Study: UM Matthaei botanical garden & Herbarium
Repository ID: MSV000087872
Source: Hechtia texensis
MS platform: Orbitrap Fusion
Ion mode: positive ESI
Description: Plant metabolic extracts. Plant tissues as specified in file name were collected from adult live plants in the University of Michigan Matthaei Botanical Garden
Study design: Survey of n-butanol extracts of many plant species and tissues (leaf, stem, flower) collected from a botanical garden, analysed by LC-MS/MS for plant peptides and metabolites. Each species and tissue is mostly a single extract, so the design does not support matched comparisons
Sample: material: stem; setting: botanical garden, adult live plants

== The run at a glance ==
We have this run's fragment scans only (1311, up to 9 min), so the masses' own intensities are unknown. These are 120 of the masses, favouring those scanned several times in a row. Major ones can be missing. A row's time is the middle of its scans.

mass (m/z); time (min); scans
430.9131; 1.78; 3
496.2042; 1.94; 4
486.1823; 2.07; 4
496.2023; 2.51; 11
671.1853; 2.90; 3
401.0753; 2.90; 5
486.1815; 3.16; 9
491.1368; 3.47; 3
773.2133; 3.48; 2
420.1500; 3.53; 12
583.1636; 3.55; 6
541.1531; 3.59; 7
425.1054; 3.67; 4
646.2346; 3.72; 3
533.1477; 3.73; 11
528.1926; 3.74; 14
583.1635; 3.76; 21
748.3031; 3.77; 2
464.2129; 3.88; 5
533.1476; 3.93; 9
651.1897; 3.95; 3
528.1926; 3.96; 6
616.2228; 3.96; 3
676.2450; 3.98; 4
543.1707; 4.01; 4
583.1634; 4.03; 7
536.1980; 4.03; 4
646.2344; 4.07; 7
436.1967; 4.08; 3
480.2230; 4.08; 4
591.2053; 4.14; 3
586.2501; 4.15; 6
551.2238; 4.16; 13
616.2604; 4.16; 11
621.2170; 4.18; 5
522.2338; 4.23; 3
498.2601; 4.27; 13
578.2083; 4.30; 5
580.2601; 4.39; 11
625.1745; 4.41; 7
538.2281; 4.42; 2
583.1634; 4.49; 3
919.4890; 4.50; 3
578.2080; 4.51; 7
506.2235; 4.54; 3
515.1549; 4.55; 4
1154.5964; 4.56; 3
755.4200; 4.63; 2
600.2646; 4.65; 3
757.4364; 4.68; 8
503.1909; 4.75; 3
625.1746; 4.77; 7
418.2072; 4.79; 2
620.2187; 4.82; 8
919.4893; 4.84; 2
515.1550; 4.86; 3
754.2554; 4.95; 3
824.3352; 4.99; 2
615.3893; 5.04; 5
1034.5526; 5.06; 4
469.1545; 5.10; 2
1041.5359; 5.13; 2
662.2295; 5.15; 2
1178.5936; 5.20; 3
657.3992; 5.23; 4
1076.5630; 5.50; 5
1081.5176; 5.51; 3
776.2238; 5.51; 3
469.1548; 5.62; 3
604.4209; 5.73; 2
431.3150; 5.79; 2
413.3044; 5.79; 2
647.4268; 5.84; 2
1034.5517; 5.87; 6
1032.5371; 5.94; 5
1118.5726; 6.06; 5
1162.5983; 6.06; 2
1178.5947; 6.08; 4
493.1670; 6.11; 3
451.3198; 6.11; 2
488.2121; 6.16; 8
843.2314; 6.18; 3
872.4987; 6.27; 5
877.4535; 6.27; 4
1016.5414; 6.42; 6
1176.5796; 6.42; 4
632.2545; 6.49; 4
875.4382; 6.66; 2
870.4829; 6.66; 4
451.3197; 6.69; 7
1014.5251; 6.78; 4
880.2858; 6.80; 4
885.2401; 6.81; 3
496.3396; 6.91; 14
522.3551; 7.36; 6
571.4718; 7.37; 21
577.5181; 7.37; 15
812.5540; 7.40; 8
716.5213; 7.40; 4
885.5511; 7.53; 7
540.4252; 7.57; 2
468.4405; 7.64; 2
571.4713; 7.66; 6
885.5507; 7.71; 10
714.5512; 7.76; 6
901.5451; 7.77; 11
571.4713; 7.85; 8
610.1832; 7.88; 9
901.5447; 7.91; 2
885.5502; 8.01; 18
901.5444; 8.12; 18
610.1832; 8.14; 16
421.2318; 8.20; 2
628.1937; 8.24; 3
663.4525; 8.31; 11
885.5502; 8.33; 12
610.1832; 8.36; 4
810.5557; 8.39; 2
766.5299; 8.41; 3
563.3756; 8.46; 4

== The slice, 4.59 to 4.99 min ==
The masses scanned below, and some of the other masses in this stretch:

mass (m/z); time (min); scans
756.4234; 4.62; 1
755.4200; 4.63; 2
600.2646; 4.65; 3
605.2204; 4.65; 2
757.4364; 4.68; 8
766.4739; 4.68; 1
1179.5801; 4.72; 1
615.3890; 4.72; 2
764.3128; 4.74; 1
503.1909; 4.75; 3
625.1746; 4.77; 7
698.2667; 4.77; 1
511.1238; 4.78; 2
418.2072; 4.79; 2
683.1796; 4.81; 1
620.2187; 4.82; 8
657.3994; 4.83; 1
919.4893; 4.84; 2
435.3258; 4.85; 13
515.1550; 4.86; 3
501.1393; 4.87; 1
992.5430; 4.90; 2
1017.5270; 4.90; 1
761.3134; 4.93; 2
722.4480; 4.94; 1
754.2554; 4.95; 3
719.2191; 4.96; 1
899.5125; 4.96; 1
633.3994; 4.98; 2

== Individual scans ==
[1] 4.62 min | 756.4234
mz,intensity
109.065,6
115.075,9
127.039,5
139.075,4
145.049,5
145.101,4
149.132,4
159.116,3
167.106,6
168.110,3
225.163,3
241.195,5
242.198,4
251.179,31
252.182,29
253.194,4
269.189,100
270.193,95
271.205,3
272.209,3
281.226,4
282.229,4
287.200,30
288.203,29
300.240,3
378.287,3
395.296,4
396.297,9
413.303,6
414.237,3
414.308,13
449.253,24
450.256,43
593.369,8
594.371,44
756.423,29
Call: The ion is C39H63O14+. What was isolated is the M+1 isotope of that ion.

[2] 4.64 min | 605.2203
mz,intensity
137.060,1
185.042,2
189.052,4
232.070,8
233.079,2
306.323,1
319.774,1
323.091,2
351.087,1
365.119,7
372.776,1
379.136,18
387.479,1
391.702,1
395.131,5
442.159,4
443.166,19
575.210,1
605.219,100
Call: Ion C28H38NaO13+, likely [M+Na]+ of C28H38O13; structure open. Estimated probability 0.99.
Peak assignments:
- 605.219 = C28H38NaO13+ (precursor)
- 575.210 = C27H36NaO12+
- 443.166 = C22H28NaO8+
- 442.159 = C22H27NaO8+•
- 395.131 = C17H24NaO9+
- 379.136 = C17H24NaO8+
- 233.079 = C11H14NaO4+
- 232.070 = C11H13NaO4+•
- 189.052 = C9H10NaO3+
- 185.042 = C6H10NaO5+
- 137.060 = C8H9O2+
Possible structures for C28H38O13 [M+Na]+ (probability):
- COc1cc(C=CCO)cc(OC)c1OC(CO)Cc1cc(OC)c(OC2OC(CO)C(O)C(O)C2O)c(OC)c1 (in silico), p=0.16
- COc1cc(C=CCO)cc(OC)c1OC(C)C(O)c1cc(OC)c(OC2OC(CO)C(O)C(O)C2O)c(OC)c1, p=0.07
- none of these, p=0.77

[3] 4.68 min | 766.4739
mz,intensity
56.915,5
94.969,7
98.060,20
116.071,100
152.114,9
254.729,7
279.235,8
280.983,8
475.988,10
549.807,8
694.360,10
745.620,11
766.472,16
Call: Best ion formula, uncertain: C41H68NO12+. Estimated probability 0.61.
Peak assignments:
- 766.472 = C41H68NO12+ (precursor)
- 116.071 = C5H10NO2+
- 98.060 = C5H8NO+

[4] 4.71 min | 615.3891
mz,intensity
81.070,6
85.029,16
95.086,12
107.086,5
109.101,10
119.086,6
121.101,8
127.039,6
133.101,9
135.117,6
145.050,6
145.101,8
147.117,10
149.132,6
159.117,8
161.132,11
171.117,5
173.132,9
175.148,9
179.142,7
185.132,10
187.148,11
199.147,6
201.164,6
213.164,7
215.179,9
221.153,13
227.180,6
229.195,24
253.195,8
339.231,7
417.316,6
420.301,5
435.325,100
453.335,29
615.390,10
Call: The ion is C36H55O8+. Estimated probability 1.00.
Peak assignments:
- 615.390 = C36H55O8+ (precursor)
- 453.335 = C30H45O3+
- 435.325 = C30H43O2+
- 417.316 = C30H41O+
- 339.231 = C23H31O2+
- 253.195 = C19H25+
- 229.195 = C17H25+
- 227.180 = C17H23+
- 215.179 = C16H23+
- 213.164 = C16H21+
- 201.164 = C15H21+
- 199.147 = C15H19+
- 187.148 = C14H19+
- 185.132 = C14H17+
- 179.142 = C12H19O+
- 175.148 = C13H19+
- 173.132 = C13H17+
- 171.117 = C13H15+
- 161.132 = C12H17+
- 159.117 = C12H15+
- 149.132 = C11H17+
- 147.117 = C11H15+
- 145.101 = C11H13+
- 145.050 = C6H9O4+
- 135.117 = C10H15+
- 133.101 = C10H13+
- 127.039 = C6H7O3+
- 121.101 = C9H13+
- 119.086 = C9H11+
- 109.101 = C8H13+
- 107.086 = C8H11+
- 95.086 = C7H11+
- 85.029 = C4H5O2+
- 81.070 = C6H9+

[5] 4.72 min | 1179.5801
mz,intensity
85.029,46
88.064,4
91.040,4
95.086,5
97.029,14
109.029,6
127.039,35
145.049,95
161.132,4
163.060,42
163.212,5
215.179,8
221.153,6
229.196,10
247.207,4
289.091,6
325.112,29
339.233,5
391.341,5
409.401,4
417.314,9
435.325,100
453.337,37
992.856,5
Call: Tentatively CC(=O)OCC1(C)C(OC2OC(CO)C(O)C(OC3OC(CO)C(O)C(O)C3O)C2O)C(O)CC2(C)C1CCC1(C)C2CC=C2C3CC(C)(C)CCC3(C(=O)OC3OC(COC4OC(CO)C(O)C(O)C4O)C(O)C(O)C3O)CCC21C or a related isomer (C56H90O26, [M+H]+). Estimated probability 0.52. Class: Prenol lipids.
Peak assignments:
- 453.337 = C30H45O3+
- 435.325 = C30H43O2+
- 417.314 = C30H41O+
- 391.341 = C22H47O5+
- 339.233 = C23H31O2+
- 325.112 = C12H21O10+
- 289.091 = C12H17O8+
- 229.196 = C17H25+
- 221.153 = C14H21O2+
- 215.179 = C16H23+
- 163.060 = C6H11O5+
- 145.049 = C6H9O4+
- 127.039 = C6H7O3+
- 109.029 = C6H5O2+
- 97.029 = C5H5O2+
- 95.086 = C7H11+
- 91.040 = C3H7O3+
- 85.029 = C4H5O2+
Possible structures for C56H90O26 [M+H]+ (probability):
- CC(=O)OCC1(C)C(OC2OC(CO)C(O)C(OC3OC(CO)C(O)C(O)C3O)C2O)C(O)CC2(C)C1CCC1(C)C2CC=C2C3CC(C)(C)CCC3(C(=O)OC3OC(COC4OC(CO)C(O)C(O)C4O)C(O)C(O)C3O)CCC21C, p=0.07
- CC(=O)OCC1(C)C(OC2OC(CO)C(OC3OC(CO)C(O)C(O)C3O)C(O)C2O)C(O)CC2(C)C1CCC1(C)C2CC=C2C3CC(C)(C)CCC3(C(=O)OC3OC(COC4OC(CO)C(O)C(O)C4O)C(O)C(O)C3O)CCC21C, p=0.04
- CC(=O)OC1C(O)C(COC2OC(CO)C(O)C(O)C2O)OC(OC2CCC3(C)C(CCC4(C)C3CC=C3C5CC(C)(C)C(O)C(O)C5(COC5OC(COC6OC(CO)C(O)C(O)C6O)C(O)C(O)C5O)C(=O)CC34C)C2(C)C)C1O, p=0.04
- CC(=O)OCC1(C)C(OC2OC(CO)C(O)C(O)C2O)C(O)CC2(C)C1CCC1(C)C2CC=C2C3CC(C)(C)CCC3(C(=O)OC3OC(COC4OC(CO)C(O)C(O)C4O)C(O)C(O)C3OC3OC(CO)C(O)C(O)C3O)CCC21C (in silico), p=0.04
- none of these, p=0.81

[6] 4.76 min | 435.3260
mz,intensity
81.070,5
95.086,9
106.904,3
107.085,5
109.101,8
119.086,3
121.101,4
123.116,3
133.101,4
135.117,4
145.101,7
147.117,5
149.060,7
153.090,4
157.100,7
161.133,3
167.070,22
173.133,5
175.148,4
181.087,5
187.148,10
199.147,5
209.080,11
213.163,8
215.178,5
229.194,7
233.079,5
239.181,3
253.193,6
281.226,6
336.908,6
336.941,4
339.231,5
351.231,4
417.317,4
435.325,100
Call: Best ion formula, uncertain: C30H43O2+. Estimated probability 0.78.
Peak assignments:
- 435.325 = C30H43O2+ (precursor)
- 417.317 = C30H41O+
- 351.231 = C24H31O2+
- 339.231 = C23H31O2+
- 281.226 = C21H29+
- 213.163 = C16H21+
- 187.148 = C14H19+
- 175.148 = C13H19+
- 173.133 = C13H17+
- 161.133 = C12H17+
- 153.090 = C9H13O2+
- 149.060 = C9H9O2+
- 147.117 = C11H15+
- 145.101 = C11H13+
- 135.117 = C10H15+
- 133.101 = C10H13+
- 123.116 = C9H15+
- 121.101 = C9H13+
- 119.086 = C9H11+
- 109.101 = C8H13+
- 107.085 = C8H11+
- 95.086 = C7H11+
- 81.070 = C6H9+

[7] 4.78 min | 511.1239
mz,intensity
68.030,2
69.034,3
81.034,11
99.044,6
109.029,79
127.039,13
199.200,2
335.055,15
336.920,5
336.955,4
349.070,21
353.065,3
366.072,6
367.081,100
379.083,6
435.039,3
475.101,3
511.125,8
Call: Best ion formula, uncertain: C26H23O11+. Estimated probability 0.83.
Peak assignments:
- 511.125 = C26H23O11+ (precursor)
- 379.083 = C21H15O7+
- 367.081 = C20H15O7+
- 349.070 = C20H13O6+
- 335.055 = C19H11O6+
- 127.039 = C6H7O3+
- 109.029 = C6H5O2+
- 99.044 = C5H7O2+
- 81.034 = C5H5O+

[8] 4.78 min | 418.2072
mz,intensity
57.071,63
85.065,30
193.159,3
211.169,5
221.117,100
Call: Ion C19H32NO9+, likely [M+NH4]+ of C19H28O9; structure open. Estimated probability 0.71.
Peak assignments:
- 221.117 = C13H17O3+
- 211.169 = C13H23O2+
- 85.065 = C5H9O+
- 57.071 = C4H9+

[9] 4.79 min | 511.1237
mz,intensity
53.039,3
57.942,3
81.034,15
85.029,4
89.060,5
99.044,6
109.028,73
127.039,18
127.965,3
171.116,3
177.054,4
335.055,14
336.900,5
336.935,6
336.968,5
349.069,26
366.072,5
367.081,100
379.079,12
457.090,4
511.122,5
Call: Best ion formula, uncertain: C26H23O11+. Estimated probability 0.83.
Peak assignments:
- 511.122 = C26H23O11+ (precursor)
- 367.081 = C20H15O7+
- 349.069 = C20H13O6+
- 335.055 = C19H11O6+
- 177.054 = C10H9O3+
- 127.039 = C6H7O3+
- 109.028 = C6H5O2+
- 99.044 = C5H7O2+
- 89.060 = C4H9O2+
- 85.029 = C4H5O2+
- 81.034 = C5H5O+

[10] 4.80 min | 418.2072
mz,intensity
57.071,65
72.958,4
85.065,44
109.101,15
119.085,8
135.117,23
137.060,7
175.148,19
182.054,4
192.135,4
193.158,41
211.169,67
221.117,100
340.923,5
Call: Best ion formula, uncertain: C19H32NO9+. Estimated probability 0.78.
Peak assignments:
- 221.117 = C13H17O3+
- 211.169 = C13H23O2+
- 193.158 = C13H21O+
- 175.148 = C13H19+
- 137.060 = C8H9O2+
- 135.117 = C10H15+
- 119.085 = C9H11+
- 109.101 = C8H13+
- 85.065 = C5H9O+
- 57.071 = C4H9+

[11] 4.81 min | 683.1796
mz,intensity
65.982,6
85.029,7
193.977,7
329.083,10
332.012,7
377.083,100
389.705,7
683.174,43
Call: Best ion formula, uncertain: C28H36NaO18+. Estimated probability 0.69.
Peak assignments:
- 683.174 = C28H36NaO18+ (precursor)
- 377.083 = C16H18NaO9+
- 329.083 = C12H18NaO9+
- 85.029 = C4H5O2+

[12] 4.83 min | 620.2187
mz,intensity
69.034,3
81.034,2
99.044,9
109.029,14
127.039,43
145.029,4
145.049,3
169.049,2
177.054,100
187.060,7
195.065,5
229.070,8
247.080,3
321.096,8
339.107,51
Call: Ion C26H38NO16+, likely [M+NH4]+ of C26H34O16; structure open. Estimated probability 1.00. Class: Cinnamic acids and derivatives.
Peak assignments:
- 339.107 = C16H19O8+
- 321.096 = C16H17O7+
- 229.070 = C10H13O6+
- 195.065 = C10H11O4+
- 187.060 = C8H11O5+
- 177.054 = C10H9O3+
- 127.039 = C6H7O3+
- 109.029 = C6H5O2+
- 99.044 = C5H7O2+

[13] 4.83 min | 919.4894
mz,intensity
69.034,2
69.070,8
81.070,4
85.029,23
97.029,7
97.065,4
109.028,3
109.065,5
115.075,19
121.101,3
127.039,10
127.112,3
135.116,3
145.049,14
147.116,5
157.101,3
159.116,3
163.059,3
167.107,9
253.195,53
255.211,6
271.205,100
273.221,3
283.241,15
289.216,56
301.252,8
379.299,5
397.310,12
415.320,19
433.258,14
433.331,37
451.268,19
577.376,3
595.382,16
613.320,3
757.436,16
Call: The ion is C45H75O19+. Estimated probability 0.99. Class: Steroids and steroid derivatives.
Peak assignments:
- 757.436 = C39H65O14+
- 595.382 = C33H55O9+
- 451.268 = C25H39O7+
- 433.331 = C27H45O4+
- 433.258 = C25H37O6+
- 415.320 = C27H43O3+
- 397.310 = C27H41O2+
- 379.299 = C27H39O+
- 301.252 = C21H33O+
- 289.216 = C19H29O2+
- 283.241 = C21H31+
- 271.205 = C19H27O+
- 255.211 = C19H27+
- 253.195 = C19H25+
- 167.107 = C10H15O2+
- 147.116 = C11H15+
- 145.049 = C6H9O4+
- 127.039 = C6H7O3+
- 115.075 = C6H11O2+
- 109.065 = C7H9O+
- 97.065 = C6H9O+
- 97.029 = C5H5O2+
- 85.029 = C4H5O2+
- 69.070 = C5H9+
Possible structures for C45H74O19 [M+H]+ (probability):
- CC(CCC1(O)OC2CC3C4CC=C5CC(OC6OC(CO)C(OC7OC(CO)C(O)C(O)C7O)C(O)C6O)CCC5(C)C4CCC3(C)C2C1C)COC1OC(CO)C(O)C(O)C1O, p=0.04
- Melongoside O, CC(CCC1(O)OC2CC3C4CC=C5CC(OC6OC(CO)C(O)C(OC7OC(CO)C(O)C(O)C7O)C6O)CCC5(C)C4CCC3(C)C2C1C)COC1OC(CO)C(O)C(O)C1O, p=0.04
- CC(CCC1(O)OC2CC3C4CC=C5CC(OC6OC(CO)C(O)C(O)C6OC6OC(CO)C(O)C(O)C6O)CCC5(C)C4CCC3(C)C2C1C)COC1OC(CO)C(O)C(O)C1O, p=0.03
- none of these, p=0.89

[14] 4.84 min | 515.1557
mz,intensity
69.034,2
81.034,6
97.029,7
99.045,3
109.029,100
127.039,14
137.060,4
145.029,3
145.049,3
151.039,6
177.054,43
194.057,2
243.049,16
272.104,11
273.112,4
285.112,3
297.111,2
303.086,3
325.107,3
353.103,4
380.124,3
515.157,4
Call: Tentative formulas, best first: C26H27O11+ 0.78; C27H31O6S2+ 0.11. If C26H27O11+: assigned ions: 353.103 C20H17O6+, 177.054 C10H9O3+, 151.039 C8H7O3+, 137.060 C8H9O2+, 127.039 C6H7O3+, 109.029 C6H5O2+, 97.029 C5H5O2+, 81.034 C5H5O+.

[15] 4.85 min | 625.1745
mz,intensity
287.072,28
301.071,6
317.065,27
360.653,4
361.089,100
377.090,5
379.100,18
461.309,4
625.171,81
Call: Comes out with scan 12, and the two masses fit one molecule, C26H34O16, as [M+NH4]+ there and [M+Na]+ here. That would make the ion C26H34NaO16+.
Peak assignments:
- 625.171 = C26H34NaO16+ (precursor)
- 379.100 = C16H20NaO9+
- 361.089 = C16H18NaO8+
- 301.071 = C16H13O6+
- 287.072 = C10H16NaO8+

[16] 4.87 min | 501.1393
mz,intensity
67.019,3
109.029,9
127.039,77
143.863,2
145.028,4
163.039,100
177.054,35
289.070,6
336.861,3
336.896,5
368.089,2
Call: The ion is C25H25O11+. Estimated probability 0.96.
Peak assignments:
- 289.070 = C15H13O6+
- 177.054 = C10H9O3+
- 163.039 = C9H7O3+
- 145.028 = C9H5O2+
- 127.039 = C6H7O3+
- 109.029 = C6H5O2+

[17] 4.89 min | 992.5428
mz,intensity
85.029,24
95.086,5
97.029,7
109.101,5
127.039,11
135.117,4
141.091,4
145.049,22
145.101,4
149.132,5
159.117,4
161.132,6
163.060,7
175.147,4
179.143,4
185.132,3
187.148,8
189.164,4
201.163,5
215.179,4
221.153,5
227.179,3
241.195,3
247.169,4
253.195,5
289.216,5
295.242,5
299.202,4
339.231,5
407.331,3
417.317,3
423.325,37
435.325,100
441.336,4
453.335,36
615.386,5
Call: Ion C48H82NO20+, likely [M+NH4]+ of C48H78O20; structure open. Estimated probability 0.99. Class: Steroids and steroid derivatives.
Peak assignments:
- 453.335 = C30H45O3+
- 435.325 = C30H43O2+
- 423.325 = C29H43O2+
- 339.231 = C23H31O2+
- 295.242 = C22H31+
- 289.216 = C19H29O2+
- 253.195 = C19H25+
- 247.169 = C16H23O2+
- 221.153 = C14H21O2+
- 215.179 = C16H23+
- 201.163 = C15H21+
- 187.148 = C14H19+
- 179.143 = C12H19O+
- 163.060 = C6H11O5+
- 161.132 = C12H17+
- 149.132 = C11H17+
- 145.049 = C6H9O4+
- 141.091 = C8H13O2+
- 127.039 = C6H7O3+
- 109.101 = C8H13+
- 97.029 = C5H5O2+
- 95.086 = C7H11+
- 85.029 = C4H5O2+

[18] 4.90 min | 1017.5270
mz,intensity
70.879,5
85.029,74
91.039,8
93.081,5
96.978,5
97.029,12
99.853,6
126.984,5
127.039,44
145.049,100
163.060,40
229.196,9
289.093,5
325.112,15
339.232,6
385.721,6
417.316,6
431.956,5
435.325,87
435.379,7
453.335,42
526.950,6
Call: Best ion formula, uncertain: C50H81O21+. Estimated probability 0.87.
Peak assignments:
- 453.335 = C30H45O3+
- 435.325 = C30H43O2+
- 417.316 = C30H41O+
- 339.232 = C23H31O2+
- 325.112 = C12H21O10+
- 289.093 = C12H17O8+
- 229.196 = C17H25+
- 163.060 = C6H11O5+
- 145.049 = C6H9O4+
- 127.039 = C6H7O3+
- 97.029 = C5H5O2+
- 91.039 = C3H7O3+
- 85.029 = C4H5O2+

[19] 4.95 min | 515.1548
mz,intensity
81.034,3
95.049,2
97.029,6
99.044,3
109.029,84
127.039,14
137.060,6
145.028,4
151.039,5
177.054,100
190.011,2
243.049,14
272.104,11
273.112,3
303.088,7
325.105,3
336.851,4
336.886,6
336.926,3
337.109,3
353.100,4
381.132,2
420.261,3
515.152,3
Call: Best ion formula, uncertain: C26H27O11+. Estimated probability 0.65.
Peak assignments:
- 515.152 = C26H27O11+ (precursor)
- 272.104 = C16H16O4+•
- 177.054 = C10H9O3+
- 151.039 = C8H7O3+
- 145.028 = C9H5O2+
- 137.060 = C8H9O2+
- 127.039 = C6H7O3+
- 109.029 = C6H5O2+
- 97.029 = C5H5O2+

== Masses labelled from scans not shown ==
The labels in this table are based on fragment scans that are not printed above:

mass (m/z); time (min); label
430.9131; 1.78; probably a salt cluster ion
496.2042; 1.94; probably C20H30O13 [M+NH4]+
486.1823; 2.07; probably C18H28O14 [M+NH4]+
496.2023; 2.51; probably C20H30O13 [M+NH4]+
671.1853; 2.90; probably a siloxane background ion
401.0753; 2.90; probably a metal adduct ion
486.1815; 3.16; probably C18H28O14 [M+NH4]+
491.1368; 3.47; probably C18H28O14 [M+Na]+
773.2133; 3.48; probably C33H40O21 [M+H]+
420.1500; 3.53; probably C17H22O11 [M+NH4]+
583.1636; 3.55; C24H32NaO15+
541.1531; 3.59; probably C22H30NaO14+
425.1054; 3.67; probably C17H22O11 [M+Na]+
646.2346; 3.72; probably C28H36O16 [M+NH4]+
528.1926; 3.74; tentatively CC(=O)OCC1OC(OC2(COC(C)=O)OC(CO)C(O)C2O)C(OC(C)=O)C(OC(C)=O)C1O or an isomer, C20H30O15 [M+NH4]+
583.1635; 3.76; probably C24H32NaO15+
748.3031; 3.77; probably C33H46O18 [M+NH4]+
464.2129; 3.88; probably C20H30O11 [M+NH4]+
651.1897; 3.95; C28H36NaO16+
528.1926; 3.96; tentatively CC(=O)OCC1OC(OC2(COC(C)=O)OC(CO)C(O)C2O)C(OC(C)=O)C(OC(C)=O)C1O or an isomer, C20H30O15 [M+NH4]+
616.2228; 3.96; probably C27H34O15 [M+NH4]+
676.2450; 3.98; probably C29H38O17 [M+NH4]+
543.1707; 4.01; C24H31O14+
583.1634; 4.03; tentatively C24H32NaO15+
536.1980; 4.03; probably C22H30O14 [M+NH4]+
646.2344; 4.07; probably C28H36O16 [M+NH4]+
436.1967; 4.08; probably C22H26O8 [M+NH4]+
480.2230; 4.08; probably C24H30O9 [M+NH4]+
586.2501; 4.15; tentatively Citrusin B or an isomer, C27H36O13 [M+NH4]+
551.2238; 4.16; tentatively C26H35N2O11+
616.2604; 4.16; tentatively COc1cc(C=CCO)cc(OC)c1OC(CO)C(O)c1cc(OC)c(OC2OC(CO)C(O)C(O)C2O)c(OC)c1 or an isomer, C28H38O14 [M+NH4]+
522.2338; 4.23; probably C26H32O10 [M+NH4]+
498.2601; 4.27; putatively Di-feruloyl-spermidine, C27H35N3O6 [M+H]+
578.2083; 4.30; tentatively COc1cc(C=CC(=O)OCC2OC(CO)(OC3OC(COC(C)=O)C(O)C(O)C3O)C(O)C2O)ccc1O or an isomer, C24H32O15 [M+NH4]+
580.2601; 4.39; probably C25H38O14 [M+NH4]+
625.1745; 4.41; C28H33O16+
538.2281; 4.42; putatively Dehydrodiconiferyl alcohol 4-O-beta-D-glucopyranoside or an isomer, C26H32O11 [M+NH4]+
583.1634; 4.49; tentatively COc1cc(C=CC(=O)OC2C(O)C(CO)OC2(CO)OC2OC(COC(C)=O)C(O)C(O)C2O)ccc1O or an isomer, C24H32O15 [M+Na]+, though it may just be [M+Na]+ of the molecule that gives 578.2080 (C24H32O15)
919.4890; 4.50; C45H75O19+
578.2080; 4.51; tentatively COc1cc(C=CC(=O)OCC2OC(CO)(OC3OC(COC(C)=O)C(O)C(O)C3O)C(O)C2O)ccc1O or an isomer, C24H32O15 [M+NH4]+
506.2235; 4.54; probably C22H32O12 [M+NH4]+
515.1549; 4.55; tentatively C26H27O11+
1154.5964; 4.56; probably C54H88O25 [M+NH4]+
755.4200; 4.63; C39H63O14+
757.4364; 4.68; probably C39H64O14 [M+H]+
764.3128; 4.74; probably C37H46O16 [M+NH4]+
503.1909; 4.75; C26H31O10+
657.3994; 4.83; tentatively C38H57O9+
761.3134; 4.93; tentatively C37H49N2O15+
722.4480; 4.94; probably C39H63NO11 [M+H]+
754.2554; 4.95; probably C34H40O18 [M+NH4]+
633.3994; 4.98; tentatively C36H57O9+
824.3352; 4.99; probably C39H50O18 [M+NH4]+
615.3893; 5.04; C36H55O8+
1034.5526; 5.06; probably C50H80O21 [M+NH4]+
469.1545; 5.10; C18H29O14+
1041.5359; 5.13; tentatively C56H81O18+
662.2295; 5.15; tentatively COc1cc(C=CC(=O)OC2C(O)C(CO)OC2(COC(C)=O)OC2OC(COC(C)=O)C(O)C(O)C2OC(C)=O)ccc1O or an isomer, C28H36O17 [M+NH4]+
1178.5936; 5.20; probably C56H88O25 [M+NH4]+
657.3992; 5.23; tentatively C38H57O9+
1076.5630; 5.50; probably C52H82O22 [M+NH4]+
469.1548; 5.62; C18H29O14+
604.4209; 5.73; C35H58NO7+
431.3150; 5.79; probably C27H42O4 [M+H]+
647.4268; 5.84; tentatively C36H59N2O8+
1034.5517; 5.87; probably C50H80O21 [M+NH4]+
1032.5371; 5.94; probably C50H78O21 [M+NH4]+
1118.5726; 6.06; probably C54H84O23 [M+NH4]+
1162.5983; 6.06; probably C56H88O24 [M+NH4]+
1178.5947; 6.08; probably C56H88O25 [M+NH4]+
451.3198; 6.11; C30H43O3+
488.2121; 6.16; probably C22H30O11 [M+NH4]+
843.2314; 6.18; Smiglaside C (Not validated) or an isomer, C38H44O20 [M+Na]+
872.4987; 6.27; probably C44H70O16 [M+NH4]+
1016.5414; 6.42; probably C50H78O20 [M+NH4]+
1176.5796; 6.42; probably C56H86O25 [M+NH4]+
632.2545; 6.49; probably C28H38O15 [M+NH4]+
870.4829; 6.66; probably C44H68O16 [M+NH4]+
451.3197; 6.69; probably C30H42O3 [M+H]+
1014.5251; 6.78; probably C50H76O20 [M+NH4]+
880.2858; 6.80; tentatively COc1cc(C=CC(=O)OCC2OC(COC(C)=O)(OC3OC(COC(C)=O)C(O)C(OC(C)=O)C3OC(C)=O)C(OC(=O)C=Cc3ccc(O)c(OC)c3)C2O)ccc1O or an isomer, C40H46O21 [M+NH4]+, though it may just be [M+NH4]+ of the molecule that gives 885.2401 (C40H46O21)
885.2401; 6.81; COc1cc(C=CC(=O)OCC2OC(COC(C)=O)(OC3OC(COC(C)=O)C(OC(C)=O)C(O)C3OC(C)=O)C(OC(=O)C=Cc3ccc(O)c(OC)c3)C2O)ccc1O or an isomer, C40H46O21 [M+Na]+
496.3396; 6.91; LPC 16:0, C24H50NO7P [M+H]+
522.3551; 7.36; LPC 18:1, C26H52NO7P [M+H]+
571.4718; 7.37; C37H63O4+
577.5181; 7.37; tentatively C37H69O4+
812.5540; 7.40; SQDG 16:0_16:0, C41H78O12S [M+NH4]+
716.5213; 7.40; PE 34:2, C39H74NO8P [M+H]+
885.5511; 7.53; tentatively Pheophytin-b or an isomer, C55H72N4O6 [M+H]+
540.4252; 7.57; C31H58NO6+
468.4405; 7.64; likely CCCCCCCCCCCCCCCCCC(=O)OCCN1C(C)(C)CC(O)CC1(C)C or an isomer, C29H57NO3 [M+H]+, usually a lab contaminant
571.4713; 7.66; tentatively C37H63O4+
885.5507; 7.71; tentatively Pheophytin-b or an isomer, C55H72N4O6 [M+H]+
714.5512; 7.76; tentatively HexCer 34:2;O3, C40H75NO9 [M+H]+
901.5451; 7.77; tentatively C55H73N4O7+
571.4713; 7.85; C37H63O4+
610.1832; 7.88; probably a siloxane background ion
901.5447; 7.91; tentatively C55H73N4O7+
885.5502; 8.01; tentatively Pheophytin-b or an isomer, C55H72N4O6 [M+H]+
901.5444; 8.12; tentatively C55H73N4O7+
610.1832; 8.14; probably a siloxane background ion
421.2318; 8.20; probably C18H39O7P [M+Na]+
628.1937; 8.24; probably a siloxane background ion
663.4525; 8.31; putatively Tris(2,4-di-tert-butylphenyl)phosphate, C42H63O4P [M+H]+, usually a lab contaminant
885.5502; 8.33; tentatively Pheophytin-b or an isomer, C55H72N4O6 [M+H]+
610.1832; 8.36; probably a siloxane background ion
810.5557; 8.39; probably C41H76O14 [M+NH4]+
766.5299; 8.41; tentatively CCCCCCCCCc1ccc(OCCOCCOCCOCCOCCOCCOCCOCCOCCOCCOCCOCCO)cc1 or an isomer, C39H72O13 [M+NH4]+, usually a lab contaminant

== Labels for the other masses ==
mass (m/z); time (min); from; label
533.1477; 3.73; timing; probably [M+Na]+ of the molecule that gives 528.1926 (C20H30O15)
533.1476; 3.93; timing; probably [M+Na]+ of the molecule that gives 528.1926 (C20H30O15)
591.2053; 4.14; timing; probably [M+Na]+ of the molecule that gives 586.2501 (tentatively Citrusin B or an isomer)
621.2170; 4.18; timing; probably [M+Na]+ of the molecule that gives 616.2604 (C28H38O14)
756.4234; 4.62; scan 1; perhaps an isotope peak of C39H63O14+
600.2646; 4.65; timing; probably [M+NH4]+ of the molecule that gives 605.2204 (C28H38O13)
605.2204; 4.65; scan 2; probably C28H38O13 [M+Na]+
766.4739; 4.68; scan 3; tentatively C41H68NO12+
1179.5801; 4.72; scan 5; tentatively CC(=O)OCC1(C)C(OC2OC(CO)C(O)C(OC3OC(CO)C(O)C(O)C3O)C2O)C(O)CC2(C)C1CCC1(C)C2CC=C2C3CC(C)(C)CCC3(C(=O)OC3OC(COC4OC(CO)C(O)C(O)C4O)C(O)C(O)C3O)CCC21C or an isomer, C56H90O26 [M+H]+
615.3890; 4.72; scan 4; C36H55O8+
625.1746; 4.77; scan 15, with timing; probably [M+Na]+ of the molecule that gives 620.2187 (C26H34O16)
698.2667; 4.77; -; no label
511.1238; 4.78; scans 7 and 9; tentatively C26H23O11+
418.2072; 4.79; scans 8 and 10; probably C19H28O9 [M+NH4]+
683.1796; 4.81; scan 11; tentatively C28H36NaO18+
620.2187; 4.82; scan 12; probably C26H34O16 [M+NH4]+
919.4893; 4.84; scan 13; C45H75O19+
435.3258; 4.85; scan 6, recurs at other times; tentatively C30H43O2+ (perhaps background, or a peak's tail)
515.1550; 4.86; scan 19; tentatively C26H27O11+
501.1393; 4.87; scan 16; C25H25O11+
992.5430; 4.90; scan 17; probably C48H78O20 [M+NH4]+
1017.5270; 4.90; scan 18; tentatively C50H81O21+
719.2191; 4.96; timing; probably [M+H-H2O]+ of the molecule that gives 754.2554 (C34H40O18)
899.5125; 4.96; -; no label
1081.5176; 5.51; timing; probably [M+Na]+ of the molecule that gives 1076.5630 (C52H82O22)
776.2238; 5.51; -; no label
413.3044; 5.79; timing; probably [M+H-H2O]+ of the molecule that gives 431.3150 (C27H42O4)
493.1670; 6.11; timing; probably [M+Na]+ of the molecule that gives 488.2121 (C22H30O11)
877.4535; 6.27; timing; probably [M+Na]+ of the molecule that gives 872.4987 (C44H70O16)
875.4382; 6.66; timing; probably [M+Na]+ of the molecule that gives 870.4829 (C44H68O16)
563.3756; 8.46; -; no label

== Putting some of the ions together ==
- At 3.74 min, 2 masses probably come from one molecule, tentatively CC(=O)OCC1OC(OC2(COC(C)=O)OC(CO)C(O)C2O)C(OC(C)=O)C(OC(C)=O)C1O or an isomer (C20H30O15): 528.1926 [M+NH4]+ and 533.1477 [M+Na]+.
- At 3.96 min, 2 masses probably come from one molecule, tentatively CC(=O)OCC1OC(OC2(COC(C)=O)OC(CO)C(O)C2O)C(OC(C)=O)C(OC(C)=O)C1O or an isomer (C20H30O15): 528.1926 [M+NH4]+ and 533.1476 [M+Na]+.
- At 4.15 min, 2 masses probably come from one molecule, tentatively Citrusin B or an isomer (C27H36O13): 586.2501 [M+NH4]+ and 591.2053 [M+Na]+.
- At 4.16 min, 2 masses probably come from one molecule, tentatively COc1cc(C=CCO)cc(OC)c1OC(CO)C(O)c1cc(OC)c(OC2OC(CO)C(O)C(O)C2O)c(OC)c1 or an isomer (C28H38O14): 616.2604 [M+NH4]+ and 621.2170 [M+Na]+.
- At 4.65 min, 2 masses probably come from one molecule, C28H38O13: 605.2204 [M+Na]+ and 600.2646 [M+NH4]+.
- At 4.82 min, 2 masses probably come from one molecule, C26H34O16: 620.2187 [M+NH4]+ and 625.1746 [M+Na]+.
- At 4.95 min, 2 masses probably come from one molecule, C34H40O18: 754.2554 [M+NH4]+ and 719.2191 [M+H-H2O]+.
- At 5.50 min, 2 masses probably come from one molecule, C52H82O22: 1076.5630 [M+NH4]+ and 1081.5176 [M+Na]+.
- At 5.79 min, 2 masses probably come from one molecule, C27H42O4: 431.3150 [M+H]+ and 413.3044 [M+H-H2O]+.
- At 6.16 min, 2 masses probably come from one molecule, C22H30O11: 488.2121 [M+NH4]+ and 493.1670 [M+Na]+.
- At 6.27 min, 2 masses probably come from one molecule, C44H70O16: 872.4987 [M+NH4]+ and 877.4535 [M+Na]+.
- At 6.66 min, 2 masses probably come from one molecule, C44H68O16: 870.4829 [M+NH4]+ and 875.4382 [M+Na]+.